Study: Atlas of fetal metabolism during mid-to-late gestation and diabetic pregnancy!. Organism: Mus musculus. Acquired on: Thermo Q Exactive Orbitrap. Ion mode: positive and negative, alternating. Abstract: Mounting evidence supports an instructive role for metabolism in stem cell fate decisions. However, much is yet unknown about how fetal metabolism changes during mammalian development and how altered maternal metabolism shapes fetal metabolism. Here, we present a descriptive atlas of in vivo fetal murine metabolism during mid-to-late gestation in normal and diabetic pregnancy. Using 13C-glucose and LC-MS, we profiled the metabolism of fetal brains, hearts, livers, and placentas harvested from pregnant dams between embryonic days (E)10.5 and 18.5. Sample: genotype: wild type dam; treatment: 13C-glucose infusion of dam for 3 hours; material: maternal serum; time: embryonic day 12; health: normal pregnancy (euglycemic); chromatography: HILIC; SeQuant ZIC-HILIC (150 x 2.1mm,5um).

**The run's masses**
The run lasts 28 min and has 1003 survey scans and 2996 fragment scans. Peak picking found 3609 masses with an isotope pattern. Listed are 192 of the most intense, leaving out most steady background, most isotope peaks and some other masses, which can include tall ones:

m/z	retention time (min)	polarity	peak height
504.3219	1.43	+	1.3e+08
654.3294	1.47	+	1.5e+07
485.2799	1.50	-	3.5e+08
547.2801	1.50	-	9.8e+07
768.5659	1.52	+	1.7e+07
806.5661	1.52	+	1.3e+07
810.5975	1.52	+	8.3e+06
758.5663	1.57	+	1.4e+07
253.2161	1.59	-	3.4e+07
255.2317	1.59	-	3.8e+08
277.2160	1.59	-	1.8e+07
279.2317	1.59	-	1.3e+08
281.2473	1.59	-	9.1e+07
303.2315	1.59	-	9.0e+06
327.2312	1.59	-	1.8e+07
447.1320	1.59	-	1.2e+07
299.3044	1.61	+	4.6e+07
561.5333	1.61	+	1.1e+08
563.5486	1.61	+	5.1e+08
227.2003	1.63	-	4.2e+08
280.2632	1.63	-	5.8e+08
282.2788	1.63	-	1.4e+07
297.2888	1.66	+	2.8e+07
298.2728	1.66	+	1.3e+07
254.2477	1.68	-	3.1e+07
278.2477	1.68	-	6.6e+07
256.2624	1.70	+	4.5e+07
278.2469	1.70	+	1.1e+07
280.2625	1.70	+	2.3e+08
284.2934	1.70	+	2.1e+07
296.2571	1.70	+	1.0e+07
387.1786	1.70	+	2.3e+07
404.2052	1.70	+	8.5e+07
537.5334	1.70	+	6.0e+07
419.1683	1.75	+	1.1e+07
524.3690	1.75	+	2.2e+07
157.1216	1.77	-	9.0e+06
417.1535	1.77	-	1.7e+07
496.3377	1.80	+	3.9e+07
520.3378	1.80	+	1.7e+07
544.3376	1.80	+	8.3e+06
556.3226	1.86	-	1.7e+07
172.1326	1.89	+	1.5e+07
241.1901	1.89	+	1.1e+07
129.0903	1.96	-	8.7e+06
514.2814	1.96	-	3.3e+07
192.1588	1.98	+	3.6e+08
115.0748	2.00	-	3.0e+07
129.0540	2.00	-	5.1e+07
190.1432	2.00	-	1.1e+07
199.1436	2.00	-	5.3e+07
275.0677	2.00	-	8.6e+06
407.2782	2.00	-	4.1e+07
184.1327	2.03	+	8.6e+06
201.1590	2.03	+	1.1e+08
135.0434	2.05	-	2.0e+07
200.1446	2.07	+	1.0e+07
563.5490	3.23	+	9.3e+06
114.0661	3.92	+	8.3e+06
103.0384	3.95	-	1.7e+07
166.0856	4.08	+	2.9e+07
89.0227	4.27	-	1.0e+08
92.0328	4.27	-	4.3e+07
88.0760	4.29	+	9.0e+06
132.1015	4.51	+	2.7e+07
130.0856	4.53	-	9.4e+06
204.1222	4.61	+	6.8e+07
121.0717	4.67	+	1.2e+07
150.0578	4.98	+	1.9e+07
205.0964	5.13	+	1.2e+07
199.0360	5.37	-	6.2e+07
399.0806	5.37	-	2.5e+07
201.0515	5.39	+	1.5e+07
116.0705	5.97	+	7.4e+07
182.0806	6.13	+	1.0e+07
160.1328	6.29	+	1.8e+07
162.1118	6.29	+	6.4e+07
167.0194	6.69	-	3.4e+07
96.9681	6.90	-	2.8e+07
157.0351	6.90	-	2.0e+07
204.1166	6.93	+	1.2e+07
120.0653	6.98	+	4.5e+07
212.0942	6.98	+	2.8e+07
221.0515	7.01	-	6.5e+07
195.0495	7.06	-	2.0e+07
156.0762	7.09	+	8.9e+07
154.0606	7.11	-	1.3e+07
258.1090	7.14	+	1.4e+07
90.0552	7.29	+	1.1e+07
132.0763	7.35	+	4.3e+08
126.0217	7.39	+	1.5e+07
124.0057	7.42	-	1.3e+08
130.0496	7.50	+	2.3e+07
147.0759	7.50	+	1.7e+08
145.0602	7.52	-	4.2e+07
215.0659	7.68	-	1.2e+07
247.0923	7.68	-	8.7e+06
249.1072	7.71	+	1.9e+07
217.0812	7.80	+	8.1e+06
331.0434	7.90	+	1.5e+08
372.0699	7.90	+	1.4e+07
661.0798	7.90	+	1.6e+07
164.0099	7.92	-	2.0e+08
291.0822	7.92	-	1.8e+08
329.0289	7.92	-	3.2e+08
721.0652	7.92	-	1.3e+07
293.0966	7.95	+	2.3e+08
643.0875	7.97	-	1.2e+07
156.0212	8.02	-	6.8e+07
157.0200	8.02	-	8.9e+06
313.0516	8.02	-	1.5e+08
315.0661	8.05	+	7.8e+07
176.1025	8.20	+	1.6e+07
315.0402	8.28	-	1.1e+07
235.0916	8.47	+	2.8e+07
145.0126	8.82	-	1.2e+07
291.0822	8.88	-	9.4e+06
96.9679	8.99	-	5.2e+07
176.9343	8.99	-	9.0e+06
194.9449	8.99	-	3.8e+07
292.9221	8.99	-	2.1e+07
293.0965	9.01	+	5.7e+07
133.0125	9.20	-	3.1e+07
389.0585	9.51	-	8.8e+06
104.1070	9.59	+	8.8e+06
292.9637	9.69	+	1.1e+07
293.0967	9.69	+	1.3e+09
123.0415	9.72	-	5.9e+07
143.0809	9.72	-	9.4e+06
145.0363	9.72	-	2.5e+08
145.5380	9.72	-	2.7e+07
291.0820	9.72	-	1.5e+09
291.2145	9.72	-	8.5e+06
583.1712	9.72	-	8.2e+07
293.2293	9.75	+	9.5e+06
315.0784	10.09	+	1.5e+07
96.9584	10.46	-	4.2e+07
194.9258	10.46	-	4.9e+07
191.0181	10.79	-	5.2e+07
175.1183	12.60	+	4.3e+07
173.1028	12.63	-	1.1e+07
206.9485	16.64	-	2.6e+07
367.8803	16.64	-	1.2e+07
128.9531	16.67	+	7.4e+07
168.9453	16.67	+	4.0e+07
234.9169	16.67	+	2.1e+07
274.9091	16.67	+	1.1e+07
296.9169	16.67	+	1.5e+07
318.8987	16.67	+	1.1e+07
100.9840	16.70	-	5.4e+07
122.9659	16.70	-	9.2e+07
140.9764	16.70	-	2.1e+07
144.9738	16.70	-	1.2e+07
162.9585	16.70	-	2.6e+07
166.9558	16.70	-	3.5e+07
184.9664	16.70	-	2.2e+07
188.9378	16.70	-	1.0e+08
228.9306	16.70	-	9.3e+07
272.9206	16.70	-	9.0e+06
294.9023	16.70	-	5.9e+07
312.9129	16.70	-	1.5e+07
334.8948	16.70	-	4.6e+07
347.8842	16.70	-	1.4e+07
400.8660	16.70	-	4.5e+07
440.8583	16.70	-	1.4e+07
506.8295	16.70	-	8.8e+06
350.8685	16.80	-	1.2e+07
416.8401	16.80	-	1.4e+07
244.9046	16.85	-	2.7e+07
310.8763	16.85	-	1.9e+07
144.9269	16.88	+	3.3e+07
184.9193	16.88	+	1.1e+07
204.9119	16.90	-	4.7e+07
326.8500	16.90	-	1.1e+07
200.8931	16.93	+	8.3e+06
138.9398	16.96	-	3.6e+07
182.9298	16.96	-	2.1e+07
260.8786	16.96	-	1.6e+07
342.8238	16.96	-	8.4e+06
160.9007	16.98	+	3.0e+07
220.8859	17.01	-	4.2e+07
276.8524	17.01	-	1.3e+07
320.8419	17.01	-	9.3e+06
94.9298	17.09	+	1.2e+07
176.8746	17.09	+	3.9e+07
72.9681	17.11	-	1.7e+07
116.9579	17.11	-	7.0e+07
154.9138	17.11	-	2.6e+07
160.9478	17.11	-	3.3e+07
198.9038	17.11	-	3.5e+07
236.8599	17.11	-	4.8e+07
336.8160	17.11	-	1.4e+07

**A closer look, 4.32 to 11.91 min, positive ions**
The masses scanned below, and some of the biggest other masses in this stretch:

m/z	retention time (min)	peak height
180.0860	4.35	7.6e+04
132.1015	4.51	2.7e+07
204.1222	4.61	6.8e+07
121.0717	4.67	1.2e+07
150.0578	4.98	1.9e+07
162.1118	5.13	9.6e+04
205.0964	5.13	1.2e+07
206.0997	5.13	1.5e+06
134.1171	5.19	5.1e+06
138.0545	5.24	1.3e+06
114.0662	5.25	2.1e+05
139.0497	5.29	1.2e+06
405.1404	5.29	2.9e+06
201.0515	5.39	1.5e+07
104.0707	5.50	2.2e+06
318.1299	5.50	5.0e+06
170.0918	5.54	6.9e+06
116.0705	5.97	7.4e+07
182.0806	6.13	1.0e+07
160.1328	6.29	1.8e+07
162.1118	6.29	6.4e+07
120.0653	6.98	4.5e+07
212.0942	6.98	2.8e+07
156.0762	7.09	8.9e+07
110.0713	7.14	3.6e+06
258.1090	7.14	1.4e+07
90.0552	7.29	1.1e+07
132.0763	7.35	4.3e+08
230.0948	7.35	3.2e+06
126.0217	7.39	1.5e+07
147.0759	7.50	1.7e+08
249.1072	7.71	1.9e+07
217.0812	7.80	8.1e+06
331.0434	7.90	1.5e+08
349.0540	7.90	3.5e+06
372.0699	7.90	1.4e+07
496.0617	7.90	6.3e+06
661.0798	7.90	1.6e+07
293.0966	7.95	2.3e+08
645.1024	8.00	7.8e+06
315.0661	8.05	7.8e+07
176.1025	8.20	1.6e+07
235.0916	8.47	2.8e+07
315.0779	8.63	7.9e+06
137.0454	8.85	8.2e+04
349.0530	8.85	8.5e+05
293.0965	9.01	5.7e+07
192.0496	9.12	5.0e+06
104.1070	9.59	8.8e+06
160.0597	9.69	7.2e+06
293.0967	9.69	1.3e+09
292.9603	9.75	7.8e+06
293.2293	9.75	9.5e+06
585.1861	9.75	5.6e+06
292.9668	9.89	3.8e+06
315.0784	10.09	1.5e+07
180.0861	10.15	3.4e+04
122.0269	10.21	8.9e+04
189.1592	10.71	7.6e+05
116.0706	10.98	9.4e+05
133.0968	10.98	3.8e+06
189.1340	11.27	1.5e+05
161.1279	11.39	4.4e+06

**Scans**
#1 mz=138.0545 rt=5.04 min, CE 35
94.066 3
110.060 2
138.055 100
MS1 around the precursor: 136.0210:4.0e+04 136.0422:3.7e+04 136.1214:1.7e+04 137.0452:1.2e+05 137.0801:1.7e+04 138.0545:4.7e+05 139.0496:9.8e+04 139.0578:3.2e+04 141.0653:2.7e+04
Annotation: Ion formula C7H8NO2+; adduct and structure open. A better scan would help confirm this. Confidence 0.98.
Peak formulas, by exact mass: m/z 138.055 C7H8NO2+ precursor; m/z 110.060 C6H8NO+ (loss of CO); m/z 94.066 C6H8N+ (loss of CO2)

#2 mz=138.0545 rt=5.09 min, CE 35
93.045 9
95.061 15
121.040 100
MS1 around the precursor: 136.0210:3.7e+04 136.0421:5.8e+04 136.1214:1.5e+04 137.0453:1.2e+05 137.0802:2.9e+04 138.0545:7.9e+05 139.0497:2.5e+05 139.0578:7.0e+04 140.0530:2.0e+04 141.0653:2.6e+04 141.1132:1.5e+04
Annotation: Ion formula probably C7H8NO2+. Some main peaks are unassigned, so the spectrum may be mixed.

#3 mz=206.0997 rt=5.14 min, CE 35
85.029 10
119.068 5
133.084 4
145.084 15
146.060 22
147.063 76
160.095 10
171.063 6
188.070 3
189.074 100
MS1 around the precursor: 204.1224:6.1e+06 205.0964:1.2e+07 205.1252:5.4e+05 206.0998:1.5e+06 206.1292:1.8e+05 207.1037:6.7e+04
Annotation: Ion formula C11H13N2O2+; adduct and structure open. The selected precursor is its M+1 isotope peak.

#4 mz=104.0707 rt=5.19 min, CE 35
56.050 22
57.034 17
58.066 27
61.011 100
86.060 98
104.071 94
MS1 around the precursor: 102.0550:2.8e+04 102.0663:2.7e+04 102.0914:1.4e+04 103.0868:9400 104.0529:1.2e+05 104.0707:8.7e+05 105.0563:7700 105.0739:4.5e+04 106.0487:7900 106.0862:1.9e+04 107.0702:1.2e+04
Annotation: Ion formula C4H10NO2+; adduct and structure open. Confidence 1.00.
Peak formulas, by exact mass: m/z 104.071 C4H10NO2+ precursor; m/z 86.060 C4H8NO+ (loss of H2O); m/z 58.066 C3H8N+ (loss of CH2O2); m/z 57.034 C3H5O+ (loss of CH5NO); m/z 56.050 C3H6N+ (loss of CH4O2)

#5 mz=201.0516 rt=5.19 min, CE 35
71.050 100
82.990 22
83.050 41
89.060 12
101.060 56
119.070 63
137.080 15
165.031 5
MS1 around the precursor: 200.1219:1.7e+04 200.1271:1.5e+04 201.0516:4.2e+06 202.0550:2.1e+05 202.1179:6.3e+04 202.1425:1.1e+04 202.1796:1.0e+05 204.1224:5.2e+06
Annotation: [M+H]+ of C5H13O6P, probably OCC(CO)(CO)COP(O)O. Confidence 0.72.
Candidates for C5H13O6P [M+H]+, with the chance of each: OCC(CO)(CO)COP(O)O, p=72%; none of these, p=28%
Peak formulas, by exact mass: m/z 165.031 C5H10O4P+ (loss of 2 H2O); m/z 119.070 C5H11O3+ (*CC(CO)(CO)CO); m/z 101.060 C5H9O2+; m/z 89.060 C4H9O2+ (loss of CH5O4P); m/z 83.050 C5H7O+; m/z 82.990 H4O3P+ (loss of C5H10O3); m/z 71.050 C4H7O+

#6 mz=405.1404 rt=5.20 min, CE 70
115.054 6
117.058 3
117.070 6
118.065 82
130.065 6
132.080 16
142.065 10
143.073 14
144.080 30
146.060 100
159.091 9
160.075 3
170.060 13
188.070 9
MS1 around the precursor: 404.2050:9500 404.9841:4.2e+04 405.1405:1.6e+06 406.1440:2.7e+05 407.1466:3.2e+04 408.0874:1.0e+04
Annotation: Low-mass fragments fit 159.091 C10H11N2+, 144.080 C10H10N+, 142.065 C10H8N+, 132.080 C9H10N+, 130.065 C9H8N+, 118.065 C8H8N+, 117.070 C9H9+, 115.054 C9H7+. Ranked ion formulas (unconfirmed): C21H22N2NaO5+ 0.43. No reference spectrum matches.

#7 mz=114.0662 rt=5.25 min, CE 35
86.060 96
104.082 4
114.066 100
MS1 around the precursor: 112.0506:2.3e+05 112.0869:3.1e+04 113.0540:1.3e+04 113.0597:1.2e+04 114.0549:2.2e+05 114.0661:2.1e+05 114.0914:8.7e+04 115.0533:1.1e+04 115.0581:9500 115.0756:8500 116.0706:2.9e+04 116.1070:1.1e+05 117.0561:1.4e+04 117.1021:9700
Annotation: Ion formula probably C4H8N3O+. The spectrum may be mixed.

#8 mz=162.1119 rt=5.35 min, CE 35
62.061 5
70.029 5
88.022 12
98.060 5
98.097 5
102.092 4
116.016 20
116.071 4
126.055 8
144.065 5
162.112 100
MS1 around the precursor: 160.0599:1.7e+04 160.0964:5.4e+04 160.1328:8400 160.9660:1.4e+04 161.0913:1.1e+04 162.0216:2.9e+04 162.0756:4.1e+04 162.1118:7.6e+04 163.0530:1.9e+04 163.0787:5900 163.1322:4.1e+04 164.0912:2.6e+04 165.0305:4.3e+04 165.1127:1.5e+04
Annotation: Ion formula probably C7H16NO3+.

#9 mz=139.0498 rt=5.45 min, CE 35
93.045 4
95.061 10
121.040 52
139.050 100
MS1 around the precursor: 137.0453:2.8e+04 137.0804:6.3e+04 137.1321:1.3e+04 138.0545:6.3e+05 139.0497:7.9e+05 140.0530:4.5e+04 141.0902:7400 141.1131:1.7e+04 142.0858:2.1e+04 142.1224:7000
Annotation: [M+H]+ of C6H6N2O2; probably Urocanic acid, O=C(O)C=Cc1cnc[nH]1 or a near isomer. Confidence 0.75. Class: Azoles.
Candidates for C6H6N2O2 [M+H]+, with the chance of each: Urocanic acid, O=C(O)C=Cc1cnc[nH]1, p=46%; none of these, p=54%
Peak formulas, by exact mass: m/z 139.050 C6H7N2O2+ precursor; m/z 121.040 C6H5N2O+ (loss of H2O); m/z 95.061 C5H7N2+ (loss of CO2); m/z 93.045 C5H5N2+ (loss of CH2O2)

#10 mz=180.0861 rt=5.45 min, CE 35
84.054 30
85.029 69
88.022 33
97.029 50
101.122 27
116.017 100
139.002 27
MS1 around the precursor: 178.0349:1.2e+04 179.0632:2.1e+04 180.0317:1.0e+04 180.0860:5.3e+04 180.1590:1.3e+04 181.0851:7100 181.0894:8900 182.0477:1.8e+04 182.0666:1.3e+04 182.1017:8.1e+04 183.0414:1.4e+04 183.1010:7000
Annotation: Ion formula probably C6H14NO5+. A better scan would help confirm this. Some main peaks are unassigned, so the spectrum may be mixed.

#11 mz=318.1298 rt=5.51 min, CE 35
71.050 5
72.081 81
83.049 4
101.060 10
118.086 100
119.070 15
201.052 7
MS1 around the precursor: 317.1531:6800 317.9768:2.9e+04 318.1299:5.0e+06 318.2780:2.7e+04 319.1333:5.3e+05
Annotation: Ranked ion formulas (unconfirmed): C10H25NO8P+ 0.57. The first would be C10H24NO8P as [M+H]+. Under C10H25NO8P+: assigned product ions: 201.052 C5H14O6P+, 119.070 C5H11O3+, 118.086 C5H12NO2+, 101.060 C5H9O2+, 72.081 C4H10N+, 71.050 C4H7O+. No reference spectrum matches.

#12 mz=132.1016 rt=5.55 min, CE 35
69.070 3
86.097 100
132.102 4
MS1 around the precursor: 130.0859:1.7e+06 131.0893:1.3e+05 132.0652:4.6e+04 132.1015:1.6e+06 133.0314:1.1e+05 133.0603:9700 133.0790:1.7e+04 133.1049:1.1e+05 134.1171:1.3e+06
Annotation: Tentatively Isoleucine, CCC(C)C(N)C(=O)O or a related isomer (C6H13NO2, [M+H]+). Confidence 0.53. Class: Carboxylic acids and derivatives.
Peak formulas, by exact mass: m/z 132.102 C6H14NO2+ precursor; m/z 86.097 C5H12N+ (loss of CH2O2)

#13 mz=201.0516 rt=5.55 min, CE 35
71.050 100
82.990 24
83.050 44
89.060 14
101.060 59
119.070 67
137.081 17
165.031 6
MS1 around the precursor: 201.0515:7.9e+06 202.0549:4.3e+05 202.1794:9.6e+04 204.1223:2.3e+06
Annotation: [M+H]+ of C5H13O6P, probably OCC(CO)(CO)COP(O)O. Confidence 0.72.
Candidates for C5H13O6P [M+H]+, with the chance of each: OCC(CO)(CO)COP(O)O, p=72%; none of these, p=28%
Peak formulas, by exact mass: m/z 165.031 C5H10O4P+ (loss of 2 H2O); m/z 119.070 C5H11O3+ (*CC(CO)(CO)CO); m/z 101.060 C5H9O2+; m/z 89.060 C4H9O2+ (loss of CH5O4P); m/z 83.050 C5H7O+; m/z 82.990 H4O3P+ (loss of C5H10O3); m/z 71.050 C4H7O+

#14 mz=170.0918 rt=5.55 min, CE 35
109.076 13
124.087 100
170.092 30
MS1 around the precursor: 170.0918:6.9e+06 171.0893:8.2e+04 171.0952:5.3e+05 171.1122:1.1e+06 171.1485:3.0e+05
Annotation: [M+H]+ of C7H11N3O2, probably 1-Methyl-L-histidine, Cn1cnc(CC(N)C(=O)O)c1. Confidence 0.79. Class: Carboxylic acids and derivatives.
Candidates for C7H11N3O2 [M+H]+, with the chance of each: 1-Methyl-L-histidine, Cn1cnc(CC(N)C(=O)O)c1, p=79%; 3-methylhistidine, Cn1cncc1CC(N)C(=O)O, p=4%; none of these, p=17%
Peak formulas, by exact mass: m/z 170.092 C7H12N3O2+ precursor; m/z 124.087 C6H10N3+ (loss of CH2O2); m/z 109.076 C6H9N2+ (loss of CH3NO2)

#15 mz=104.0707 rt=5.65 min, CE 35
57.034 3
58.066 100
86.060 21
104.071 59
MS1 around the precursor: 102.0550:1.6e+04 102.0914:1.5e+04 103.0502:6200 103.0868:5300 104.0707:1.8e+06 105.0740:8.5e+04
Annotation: [M+H]+ of C4H9NO2, probably 3-aminoisobutanoic acid, CC(CN)C(=O)O. Confidence 0.70.
Candidates for C4H9NO2 [M+H]+, with the chance of each: 3-aminoisobutanoic acid, CC(CN)C(=O)O, p=70%; none of these, p=30%
Peak formulas, by exact mass: m/z 104.071 C4H10NO2+ precursor; m/z 86.060 C4H8NO+ (loss of H2O); m/z 58.066 C3H8N+ (loss of CH2O2)

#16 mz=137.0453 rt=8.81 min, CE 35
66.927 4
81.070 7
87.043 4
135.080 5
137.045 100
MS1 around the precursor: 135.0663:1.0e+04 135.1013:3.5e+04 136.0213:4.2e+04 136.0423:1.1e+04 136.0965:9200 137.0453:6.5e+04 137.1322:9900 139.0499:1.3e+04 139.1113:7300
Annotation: Ion formula probably C5H5N4O+.

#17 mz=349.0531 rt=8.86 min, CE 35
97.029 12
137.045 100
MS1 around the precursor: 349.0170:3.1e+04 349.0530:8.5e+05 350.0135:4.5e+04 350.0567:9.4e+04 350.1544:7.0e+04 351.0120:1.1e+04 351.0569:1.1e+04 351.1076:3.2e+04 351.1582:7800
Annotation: Tentatively Inosine-5'-monophosphate, O=c1nc[nH]c2c1ncn2C1OC(COP(=O)(O)O)C(O)C1O or a related isomer (C10H13N4O8P, [M+H]+). Confidence 0.62.
Candidates for C10H13N4O8P [M+H]+, with the chance of each: Inosine-5'-monophosphate, O=c1nc[nH]c2c1ncn2C1OC(COP(=O)(O)O)C(O)C1O, p=44%; none of these, p=56%
Peak formulas, by exact mass: m/z 137.045 C5H5N4O+; m/z 97.029 C5H5O2+

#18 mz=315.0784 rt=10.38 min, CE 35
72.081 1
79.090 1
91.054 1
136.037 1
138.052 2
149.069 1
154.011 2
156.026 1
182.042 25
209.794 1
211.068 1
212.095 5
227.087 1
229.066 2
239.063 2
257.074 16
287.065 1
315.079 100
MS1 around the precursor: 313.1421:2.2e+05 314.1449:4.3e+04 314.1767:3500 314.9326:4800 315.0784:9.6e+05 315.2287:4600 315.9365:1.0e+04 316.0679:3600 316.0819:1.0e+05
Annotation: Neutral formula C10H16N2O8 ([M+Na]+); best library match EDTA, SMILES N(CCN(CC(=O)O)CC(=O)O)(CC(=O)O)CC(=O)O. (Organic acids and derivatives / Carboxylic acids and derivatives).
Peak formulas, by exact mass: m/z 315.079 C10H16N2NaO8+ precursor; m/z 257.074 C8H14N2NaO6+ (loss of C2H2O2); m/z 239.063 C8H12N2NaO5+ (loss of C2H4O3); m/z 182.042 C6H9NNaO4+ (loss of C4H7NO4); m/z 156.026 C4H7NNaO4+ (loss of C6H9NO4); m/z 154.011 C4H5NNaO4+ (loss of C6H11NO4); m/z 138.052 C5H9NNaO2+ (loss of C5H7NO6); m/z 72.081 C4H10N+

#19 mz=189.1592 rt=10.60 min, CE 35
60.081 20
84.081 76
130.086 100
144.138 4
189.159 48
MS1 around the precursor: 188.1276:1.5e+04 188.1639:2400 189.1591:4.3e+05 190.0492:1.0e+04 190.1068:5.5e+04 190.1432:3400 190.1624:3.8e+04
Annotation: Ion formula C9H21N2O2+; adduct and structure open. Confidence 1.00. Class: Carboxylic acids and derivatives.
Peak formulas, by exact mass: m/z 189.159 C9H21N2O2+ precursor; m/z 130.086 C6H12NO2+ (loss of C3H9N); m/z 84.081 C5H10N+ (loss of C4H11NO2); m/z 60.081 C3H10N+ (loss of C6H11NO2)

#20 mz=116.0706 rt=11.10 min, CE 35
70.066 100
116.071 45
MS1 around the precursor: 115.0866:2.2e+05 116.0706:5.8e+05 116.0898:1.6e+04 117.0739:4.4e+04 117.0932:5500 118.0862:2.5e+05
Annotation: Best structure, with high confidence: Proline, O=C(O)C1CCCN1 (C5H9NO2, [M+H]+). Confidence 0.91. Class: Carboxylic acids and derivatives.
Candidates for C5H9NO2 [M+H]+, with the chance of each: Proline, O=C(O)C1CCCN1, p=91%; none of these, p=9%
Peak formulas, by exact mass: m/z 116.071 C5H10NO2+ precursor; m/z 70.066 C4H8N+ pyrrolinium (proline/pyrrolidine immonium)

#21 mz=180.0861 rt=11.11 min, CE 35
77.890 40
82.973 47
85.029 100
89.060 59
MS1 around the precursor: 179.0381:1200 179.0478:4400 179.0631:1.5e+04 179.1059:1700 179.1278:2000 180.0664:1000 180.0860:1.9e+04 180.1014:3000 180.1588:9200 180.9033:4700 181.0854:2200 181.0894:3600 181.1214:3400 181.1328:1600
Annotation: Ion formula C6H14NO5+; adduct and structure open. Confidence 0.92.
Peak formulas, by exact mass: m/z 89.060 C4H9O2+ (loss of C2H5NO3); m/z 85.029 C4H5O2+

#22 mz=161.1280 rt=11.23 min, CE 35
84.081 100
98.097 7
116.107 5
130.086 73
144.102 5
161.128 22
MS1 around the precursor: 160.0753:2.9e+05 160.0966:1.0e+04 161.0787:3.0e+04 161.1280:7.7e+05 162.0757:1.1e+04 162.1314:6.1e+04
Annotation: Neutral formula C7H16N2O2 ([M+H]+); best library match N-Methyllysine, SMILES CNCCCCC(N)C(=O)O. Compound class: Carboxylic acids and derivatives.
Peak formulas, by exact mass: m/z 161.128 C7H17N2O2+ precursor; m/z 144.102 C7H14NO2+ (loss of NH3); m/z 130.086 C6H12NO2+ (loss of CH5N); m/z 116.107 C6H14NO+ (loss of CH3NO); m/z 98.097 C6H12N+ (loss of CH5NO2); m/z 84.081 C5H10N+ (loss of C2H7NO2)

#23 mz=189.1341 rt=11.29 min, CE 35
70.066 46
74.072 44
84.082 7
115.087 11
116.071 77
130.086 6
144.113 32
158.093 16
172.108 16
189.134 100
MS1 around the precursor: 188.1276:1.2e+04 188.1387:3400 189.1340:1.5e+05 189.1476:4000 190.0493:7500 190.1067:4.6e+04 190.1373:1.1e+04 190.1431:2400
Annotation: Targinine, C7H16N4O2, [M+H]+, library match (level 2). SMILES CNC(=N)NCCCC(N)C(=O)O Stereochemistry is not determined. (Organic acids and derivatives / Carboxylic acids and derivatives).
Peak formulas, by exact mass: m/z 189.134 C7H17N4O2+ precursor; m/z 172.108 C7H14N3O2+ (loss of NH3); m/z 158.093 C6H12N3O2+ (loss of CH5N); m/z 144.113 C6H14N3O+ (loss of CH3NO); m/z 116.071 C5H10NO2+ (*CCCC(N)C(=O)O); m/z 115.087 C5H11N2O+ (loss of C2H6N2O); m/z 70.066 C4H8N+ (loss of C3H9N3O2)

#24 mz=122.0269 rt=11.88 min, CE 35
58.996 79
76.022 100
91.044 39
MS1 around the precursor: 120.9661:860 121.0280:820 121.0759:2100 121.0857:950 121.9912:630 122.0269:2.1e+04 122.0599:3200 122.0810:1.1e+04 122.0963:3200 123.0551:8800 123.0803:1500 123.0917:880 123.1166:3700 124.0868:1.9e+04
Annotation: C3H8NO2S+; most likely C3H7NO2S as [M+H]+. No structure assigned. Confidence 0.77. Class: Carboxylic acids and derivatives.
Candidates for C3H7NO2S [M+H]+, with the chance of each: Cysteine, NC(CS)C(=O)O, p=44%; 2-amino-2-sulfanylpropanoic acid, CC(N)(S)C(=O)O, p=8%; none of these, p=48%
Peak formulas, by exact mass: m/z 76.022 C2H6NS+ (loss of CH2O2); m/z 58.996 C2H3S+ (loss of CH5NO2)

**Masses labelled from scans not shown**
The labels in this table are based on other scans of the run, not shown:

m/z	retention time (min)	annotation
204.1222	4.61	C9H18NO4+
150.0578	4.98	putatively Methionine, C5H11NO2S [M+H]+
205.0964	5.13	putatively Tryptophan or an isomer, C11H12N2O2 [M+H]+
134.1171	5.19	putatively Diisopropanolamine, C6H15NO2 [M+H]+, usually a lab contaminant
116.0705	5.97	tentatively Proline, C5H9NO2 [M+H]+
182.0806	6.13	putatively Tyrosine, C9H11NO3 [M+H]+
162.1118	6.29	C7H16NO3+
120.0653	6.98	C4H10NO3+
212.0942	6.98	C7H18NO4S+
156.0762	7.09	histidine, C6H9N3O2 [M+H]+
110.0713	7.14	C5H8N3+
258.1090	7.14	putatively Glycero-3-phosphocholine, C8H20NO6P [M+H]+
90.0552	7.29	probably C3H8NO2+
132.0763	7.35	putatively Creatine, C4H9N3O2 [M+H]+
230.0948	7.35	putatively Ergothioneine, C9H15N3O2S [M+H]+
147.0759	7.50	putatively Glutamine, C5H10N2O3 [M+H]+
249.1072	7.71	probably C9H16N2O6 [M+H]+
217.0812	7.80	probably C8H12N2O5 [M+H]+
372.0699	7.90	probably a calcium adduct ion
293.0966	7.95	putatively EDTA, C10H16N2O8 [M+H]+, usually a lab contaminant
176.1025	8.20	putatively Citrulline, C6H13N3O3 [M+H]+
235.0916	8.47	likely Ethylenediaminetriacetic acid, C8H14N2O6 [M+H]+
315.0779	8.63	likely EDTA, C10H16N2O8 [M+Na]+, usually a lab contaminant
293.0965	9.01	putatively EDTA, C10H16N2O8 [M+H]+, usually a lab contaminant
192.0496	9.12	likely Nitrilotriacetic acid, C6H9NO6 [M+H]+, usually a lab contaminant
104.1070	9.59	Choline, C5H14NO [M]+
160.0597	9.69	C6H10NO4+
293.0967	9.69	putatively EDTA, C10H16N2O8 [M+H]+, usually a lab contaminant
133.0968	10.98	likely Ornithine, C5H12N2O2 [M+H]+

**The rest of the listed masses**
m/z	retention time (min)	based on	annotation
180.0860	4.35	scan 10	tentatively C6H14NO5+ (the spectrum may be mixed)
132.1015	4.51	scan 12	tentatively Isoleucine or an isomer, C6H13NO2 [M+H]+
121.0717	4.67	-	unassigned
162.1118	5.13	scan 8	tentatively C7H16NO3+
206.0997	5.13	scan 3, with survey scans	probably an isotope peak of 205.0964
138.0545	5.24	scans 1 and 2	probably C7H8NO2+
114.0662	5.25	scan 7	tentatively C4H8N3O+ (the spectrum may be mixed)
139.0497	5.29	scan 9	likely Urocanic acid or an isomer, C6H6N2O2 [M+H]+
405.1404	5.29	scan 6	unassigned
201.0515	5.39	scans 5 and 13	likely OCC(CO)(CO)COP(O)O, C5H13O6P [M+H]+, usually a lab contaminant
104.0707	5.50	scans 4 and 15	likely 3-aminoisobutanoic acid, C4H9NO2 [M+H]+
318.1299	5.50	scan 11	unassigned
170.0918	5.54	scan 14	likely 1-Methyl-L-histidine, C7H11N3O2 [M+H]+
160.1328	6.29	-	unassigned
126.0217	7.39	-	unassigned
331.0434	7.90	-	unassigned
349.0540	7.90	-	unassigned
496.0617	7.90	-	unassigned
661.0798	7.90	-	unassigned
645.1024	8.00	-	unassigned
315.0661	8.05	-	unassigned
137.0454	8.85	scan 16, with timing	C5H5N4O+, probably an in-source fragment of the molecule that gives 349.0530 (tentatively Inosine-5'-monophosphate or an isomer)
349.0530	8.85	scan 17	tentatively Inosine-5'-monophosphate or an isomer, C10H13N4O8P [M+H]+
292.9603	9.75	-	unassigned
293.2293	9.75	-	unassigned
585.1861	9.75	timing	probably [2M+H]+ of the molecule that gives 293.0967 (putatively EDTA), usually a lab contaminant
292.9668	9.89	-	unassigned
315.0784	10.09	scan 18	putatively EDTA, C10H16N2O8 [M+Na]+, usually a lab contaminant
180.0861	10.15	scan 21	C6H14NO5+
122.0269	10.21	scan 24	probably C3H7NO2S [M+H]+
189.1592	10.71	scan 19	C9H21N2O2+
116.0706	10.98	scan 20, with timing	Proline, C5H9NO2 [M+H]+, though it may just be [M+H-NH3]+ of the molecule that gives 133.0968 (likely Ornithine)
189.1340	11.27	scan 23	putatively Targinine, C7H16N4O2 [M+H]+
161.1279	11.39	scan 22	putatively N-Methyllysine, C7H16N2O2 [M+H]+

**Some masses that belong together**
- At 8.85 min, 2 masses probably come from one molecule, tentatively Inosine-5'-monophosphate or an isomer (C10H13N4O8P): 349.0530 [M+H]+ and 137.0454 fragment.
- At 9.69 min, 2 masses probably come from one molecule, putatively EDTA (C10H16N2O8), usually a lab contaminant: 293.0967 [M+H]+ and 585.1861 [2M+H]+.